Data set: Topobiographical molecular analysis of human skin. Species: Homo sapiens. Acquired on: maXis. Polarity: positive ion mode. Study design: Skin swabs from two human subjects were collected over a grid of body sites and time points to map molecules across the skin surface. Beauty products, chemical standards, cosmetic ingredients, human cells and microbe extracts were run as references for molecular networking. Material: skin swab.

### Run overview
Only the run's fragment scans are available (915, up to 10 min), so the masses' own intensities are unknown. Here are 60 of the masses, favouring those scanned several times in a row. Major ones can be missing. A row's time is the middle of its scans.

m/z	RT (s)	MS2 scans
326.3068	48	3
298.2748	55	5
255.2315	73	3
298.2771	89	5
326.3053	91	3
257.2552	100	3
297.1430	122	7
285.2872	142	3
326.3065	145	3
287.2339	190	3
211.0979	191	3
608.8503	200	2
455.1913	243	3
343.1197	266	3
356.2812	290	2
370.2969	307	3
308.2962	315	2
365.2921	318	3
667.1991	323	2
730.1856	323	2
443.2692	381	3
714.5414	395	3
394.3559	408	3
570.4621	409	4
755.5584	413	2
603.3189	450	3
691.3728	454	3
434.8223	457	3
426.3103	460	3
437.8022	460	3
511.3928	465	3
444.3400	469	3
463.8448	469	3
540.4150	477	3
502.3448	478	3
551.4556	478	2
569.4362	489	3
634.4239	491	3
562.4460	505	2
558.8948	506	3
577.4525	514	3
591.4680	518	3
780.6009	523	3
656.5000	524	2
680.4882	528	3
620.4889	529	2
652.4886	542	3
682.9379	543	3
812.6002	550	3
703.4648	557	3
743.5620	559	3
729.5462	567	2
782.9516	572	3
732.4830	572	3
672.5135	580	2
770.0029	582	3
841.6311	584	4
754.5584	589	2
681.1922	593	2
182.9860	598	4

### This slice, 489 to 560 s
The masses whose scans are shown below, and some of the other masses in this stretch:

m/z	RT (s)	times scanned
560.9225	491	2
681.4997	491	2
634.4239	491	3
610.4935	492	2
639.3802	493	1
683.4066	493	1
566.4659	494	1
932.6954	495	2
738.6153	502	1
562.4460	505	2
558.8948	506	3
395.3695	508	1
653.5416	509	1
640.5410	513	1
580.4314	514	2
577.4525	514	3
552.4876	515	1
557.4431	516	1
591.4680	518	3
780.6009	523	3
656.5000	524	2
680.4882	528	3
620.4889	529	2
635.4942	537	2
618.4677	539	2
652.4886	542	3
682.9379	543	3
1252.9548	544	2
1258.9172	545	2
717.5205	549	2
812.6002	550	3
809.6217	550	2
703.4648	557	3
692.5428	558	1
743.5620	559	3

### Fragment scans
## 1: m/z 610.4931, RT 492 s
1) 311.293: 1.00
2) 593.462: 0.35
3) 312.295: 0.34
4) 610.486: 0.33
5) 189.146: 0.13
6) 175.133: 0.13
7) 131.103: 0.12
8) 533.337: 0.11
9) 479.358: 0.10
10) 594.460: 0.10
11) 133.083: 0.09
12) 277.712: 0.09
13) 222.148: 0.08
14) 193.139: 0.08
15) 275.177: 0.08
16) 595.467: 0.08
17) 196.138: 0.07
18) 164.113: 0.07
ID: [M+NH4]+ of C32H64O9; a weak lead is CCCCCCCCCCCCCCCCCC(=O)OCCOCCOCCOCCOCCOCCOCCO or something close to it. This scan alone may not settle the call.
Peaks: m/z 175.133 C9H19O3+; m/z 189.146 C10H21O3+; m/z 222.148 C13H20NO2+; m/z 275.177 C21H23+; m/z 311.293 C20H39O2+; m/z 479.358 C25H51O8+; m/z 593.462 C32H65O9+; m/z 594.460 C31H64NO9+; m/z 610.486 C32H68NO9+ precursor

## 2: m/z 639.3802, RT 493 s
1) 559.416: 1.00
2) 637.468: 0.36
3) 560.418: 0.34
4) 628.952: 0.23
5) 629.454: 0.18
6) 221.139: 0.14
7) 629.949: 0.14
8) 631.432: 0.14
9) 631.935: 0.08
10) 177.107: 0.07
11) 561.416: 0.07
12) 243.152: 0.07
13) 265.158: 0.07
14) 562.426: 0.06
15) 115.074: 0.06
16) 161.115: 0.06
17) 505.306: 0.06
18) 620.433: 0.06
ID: Ion formula probably C29H60NaO11S+. This scan alone may not settle the call.

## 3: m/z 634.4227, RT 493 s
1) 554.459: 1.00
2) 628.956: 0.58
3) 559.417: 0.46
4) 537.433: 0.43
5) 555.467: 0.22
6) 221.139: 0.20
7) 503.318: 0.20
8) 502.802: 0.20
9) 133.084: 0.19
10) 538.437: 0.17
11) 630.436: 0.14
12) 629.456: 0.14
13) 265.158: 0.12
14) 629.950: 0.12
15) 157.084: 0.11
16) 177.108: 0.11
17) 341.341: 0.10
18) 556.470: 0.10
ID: Ion formula probably C29H64NO11S+. This scan alone may not settle the call.

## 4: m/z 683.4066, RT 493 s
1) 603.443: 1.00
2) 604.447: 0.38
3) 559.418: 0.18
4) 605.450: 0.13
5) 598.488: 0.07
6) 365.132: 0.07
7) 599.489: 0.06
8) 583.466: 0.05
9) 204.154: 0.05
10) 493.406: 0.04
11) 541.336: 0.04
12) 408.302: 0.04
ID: Ion C31H64NaO12S+, likely [M+Na]+ of C31H64O12S; structure open. This scan alone may not settle the call.
Peaks: m/z 541.336 C26H53O9S+; m/z 559.418 C29H60NaO8+; m/z 603.443 C31H64NaO9+
Chance of each structure for C31H64O12S [M+Na]+: 0.12 CCCCCCCCCCCCCCCOCCOCCOCCOCCOCCOCCOCCOCCOS(=O)(=O)O (in silico); 0.88 other

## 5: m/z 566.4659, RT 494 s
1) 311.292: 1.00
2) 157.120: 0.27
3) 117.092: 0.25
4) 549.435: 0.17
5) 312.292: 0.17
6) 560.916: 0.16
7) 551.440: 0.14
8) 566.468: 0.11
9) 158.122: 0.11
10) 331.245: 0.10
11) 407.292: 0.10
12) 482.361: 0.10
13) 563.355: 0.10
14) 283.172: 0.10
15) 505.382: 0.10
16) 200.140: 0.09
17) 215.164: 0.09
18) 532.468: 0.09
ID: [M+NH4]+ of C30H60O8; a weak lead is CCCCCCCCCCCCCCCCCC(=O)OCCOCCOCCOCCOCCOCCO or something close to it. This scan alone may not settle the call.
Peaks: m/z 117.092 C6H13O2+; m/z 157.120 C9H17O2+; m/z 215.164 C12H23O3+; m/z 283.172 C12H27O7+; m/z 311.292 C20H39O2+; m/z 482.361 C24H52NO8+; m/z 549.435 C30H61O8+

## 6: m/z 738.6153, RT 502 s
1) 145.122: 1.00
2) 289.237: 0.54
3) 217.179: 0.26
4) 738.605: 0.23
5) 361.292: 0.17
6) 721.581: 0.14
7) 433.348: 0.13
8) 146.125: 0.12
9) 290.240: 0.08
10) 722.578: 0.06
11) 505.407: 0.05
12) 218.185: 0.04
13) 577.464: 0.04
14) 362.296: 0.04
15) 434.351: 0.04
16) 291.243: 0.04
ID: Ion formula probably C40H84NO10+.
Peaks: m/z 145.122 C8H17O2+; m/z 217.179 C12H25O3+; m/z 289.237 C16H33O4+; m/z 361.292 C20H41O5+; m/z 433.348 C24H49O6+; m/z 505.407 C28H57O7+; m/z 577.464 C32H65O8+; m/z 721.581 C40H81O10+; m/z 722.578 C39H80NO10+; m/z 738.605 C40H84NO10+ precursor
Chance of each structure for C40H80O10 [M+NH4]+: 0.48 1,6,11,16,21,26,31,36,41,46-decaoxacyclopentacontane, C1CCOCCCCOCCCCOCCCCOCCCCOCCCCOCCCCOCCCCOCCCCOCCCCOC1; 0.52 other

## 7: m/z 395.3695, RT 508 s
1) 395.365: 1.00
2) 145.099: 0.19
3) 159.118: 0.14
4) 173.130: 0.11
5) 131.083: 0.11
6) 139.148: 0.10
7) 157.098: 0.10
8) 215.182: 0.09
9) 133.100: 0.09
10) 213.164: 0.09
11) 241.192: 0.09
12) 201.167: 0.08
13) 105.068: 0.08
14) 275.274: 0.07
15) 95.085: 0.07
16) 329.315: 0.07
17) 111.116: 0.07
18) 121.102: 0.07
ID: Ion formula probably C29H47+. Likely class: Steroids and steroid derivatives. This scan alone may not settle the call.
Peaks: m/z 95.085 C7H11+; m/z 105.068 C8H9+; m/z 111.116 C8H15+; m/z 121.102 C9H13+; m/z 131.083 C10H11+; m/z 133.100 C10H13+; m/z 139.148 C10H19+; m/z 145.099 C11H13+; m/z 173.130 C13H17+; m/z 213.164 C16H21+; m/z 241.192 C18H25+; m/z 275.274 C20H35+; m/z 329.315 C24H41+; m/z 395.365 C29H47+ precursor

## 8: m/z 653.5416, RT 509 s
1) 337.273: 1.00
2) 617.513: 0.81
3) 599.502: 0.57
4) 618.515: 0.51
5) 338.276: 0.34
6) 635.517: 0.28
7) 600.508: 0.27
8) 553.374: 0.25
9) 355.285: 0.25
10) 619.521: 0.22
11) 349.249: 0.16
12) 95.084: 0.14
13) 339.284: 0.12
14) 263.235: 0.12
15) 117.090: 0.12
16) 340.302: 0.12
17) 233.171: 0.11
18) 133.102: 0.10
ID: Ion C39H73O7+, likely [M+H]+ of C39H72O7; structure open.
Peaks: m/z 95.084 C7H11+; m/z 117.090 C6H13O2+; m/z 133.102 C10H13+; m/z 233.171 C12H25O4+; m/z 263.235 C18H31O+; m/z 337.273 C21H37O3+; m/z 339.284 C21H39O3+; m/z 349.249 C25H33O+; m/z 355.285 C21H39O4+; m/z 599.502 C39H67O4+; m/z 617.513 C39H69O5+; m/z 635.517 C39H71O6+

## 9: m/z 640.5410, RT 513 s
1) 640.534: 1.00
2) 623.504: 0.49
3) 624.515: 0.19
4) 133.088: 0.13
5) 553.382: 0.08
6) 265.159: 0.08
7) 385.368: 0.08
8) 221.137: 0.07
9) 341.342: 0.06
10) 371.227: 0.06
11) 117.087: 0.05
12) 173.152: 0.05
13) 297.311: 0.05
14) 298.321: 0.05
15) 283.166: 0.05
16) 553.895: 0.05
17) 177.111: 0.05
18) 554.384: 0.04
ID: Ion formula probably C34H74NO9+. This scan alone may not settle the call.
Peaks: m/z 173.152 C10H21O2+; m/z 297.311 C20H41O+; m/z 341.342 C22H45O2+; m/z 371.227 C16H35O9+; m/z 623.504 C34H71O9+; m/z 640.534 C34H74NO9+ precursor

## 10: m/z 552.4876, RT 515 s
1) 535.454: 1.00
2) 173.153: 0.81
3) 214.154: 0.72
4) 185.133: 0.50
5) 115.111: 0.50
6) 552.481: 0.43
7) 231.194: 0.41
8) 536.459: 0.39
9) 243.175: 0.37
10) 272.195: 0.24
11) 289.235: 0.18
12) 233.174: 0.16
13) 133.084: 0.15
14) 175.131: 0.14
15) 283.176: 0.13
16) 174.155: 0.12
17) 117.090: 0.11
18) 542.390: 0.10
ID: Ion C30H66NO7+, likely [M+NH4]+ of C30H62O7; structure open. This scan alone may not settle the call.
Peaks: m/z 115.111 C7H15O+; m/z 117.090 C6H13O2+; m/z 173.153 C10H21O2+; m/z 175.131 C9H19O3+; m/z 185.133 C14H17+; m/z 231.194 C13H27O3+; m/z 233.174 C12H25O4+; m/z 243.175 C17H23O+; m/z 289.235 C16H33O4+; m/z 535.454 C30H63O7+; m/z 552.481 C30H66NO7+ precursor
Chance of each structure for C30H62O7 [M+NH4]+: 0.35 CCCCCCCCCCCCCCCCCCOCCOCCOCCOCCOCCOCCO; 0.65 other

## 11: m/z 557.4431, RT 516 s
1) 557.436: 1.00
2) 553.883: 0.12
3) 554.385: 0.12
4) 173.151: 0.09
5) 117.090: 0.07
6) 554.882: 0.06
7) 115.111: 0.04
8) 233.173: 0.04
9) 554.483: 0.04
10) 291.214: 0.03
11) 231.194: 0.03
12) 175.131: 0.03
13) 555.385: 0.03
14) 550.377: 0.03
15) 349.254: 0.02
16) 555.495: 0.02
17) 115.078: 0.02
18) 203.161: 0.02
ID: Appears at about the same time as scan 10, and together they fit one molecule, C30H62O7, as [M+NH4]+ there and [M+Na]+ here. The ion is then C30H62NaO7+.

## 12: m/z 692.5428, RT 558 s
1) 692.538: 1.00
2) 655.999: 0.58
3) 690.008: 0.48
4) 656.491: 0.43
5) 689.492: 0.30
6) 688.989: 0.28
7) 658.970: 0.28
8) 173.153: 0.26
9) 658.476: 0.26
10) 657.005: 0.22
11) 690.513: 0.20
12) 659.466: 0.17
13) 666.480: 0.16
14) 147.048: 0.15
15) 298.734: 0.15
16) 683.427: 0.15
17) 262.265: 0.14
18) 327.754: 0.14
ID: Ion formula probably C39H75NNaO7+. Another ion of the same compound would help confirm this. Some main peaks are unassigned, so the spectrum may be mixed.

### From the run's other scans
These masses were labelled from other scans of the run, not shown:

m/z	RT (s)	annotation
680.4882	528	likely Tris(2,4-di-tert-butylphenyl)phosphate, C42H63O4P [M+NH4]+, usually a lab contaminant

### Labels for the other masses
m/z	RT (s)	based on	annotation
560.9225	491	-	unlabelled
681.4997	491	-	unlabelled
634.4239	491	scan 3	tentatively C29H64NO11S+
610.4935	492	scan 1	tentatively CCCCCCCCCCCCCCCCCC(=O)OCCOCCOCCOCCOCCOCCOCCO or an isomer, C32H64O9 [M+NH4]+, usually a lab contaminant
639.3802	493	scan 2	tentatively C29H60NaO11S+
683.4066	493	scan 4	probably C31H64O12S [M+Na]+
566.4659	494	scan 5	tentatively CCCCCCCCCCCCCCCCCC(=O)OCCOCCOCCOCCOCCOCCO or an isomer, C30H60O8 [M+NH4]+, usually a lab contaminant
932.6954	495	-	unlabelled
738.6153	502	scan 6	tentatively C40H84NO10+
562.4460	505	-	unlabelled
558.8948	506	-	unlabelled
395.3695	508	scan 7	tentatively C29H47+
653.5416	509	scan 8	probably C39H72O7 [M+H]+
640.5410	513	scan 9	tentatively C34H74NO9+
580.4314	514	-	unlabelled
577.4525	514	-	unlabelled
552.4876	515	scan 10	probably C30H62O7 [M+NH4]+
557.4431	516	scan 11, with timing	probably [M+Na]+ of the molecule that gives 552.4876 (C30H62O7)
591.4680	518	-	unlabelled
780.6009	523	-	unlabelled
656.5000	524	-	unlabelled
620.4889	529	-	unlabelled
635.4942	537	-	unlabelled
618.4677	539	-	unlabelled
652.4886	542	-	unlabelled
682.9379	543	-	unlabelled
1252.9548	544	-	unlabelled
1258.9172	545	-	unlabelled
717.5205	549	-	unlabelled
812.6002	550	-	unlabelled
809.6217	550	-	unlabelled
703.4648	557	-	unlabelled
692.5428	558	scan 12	tentatively C39H75NNaO7+ (the spectrum may be mixed)
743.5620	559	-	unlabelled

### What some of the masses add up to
- At 515 s, 2 masses probably come from one molecule, C30H62O7: 552.4876 [M+NH4]+ and 557.4431 [M+Na]+.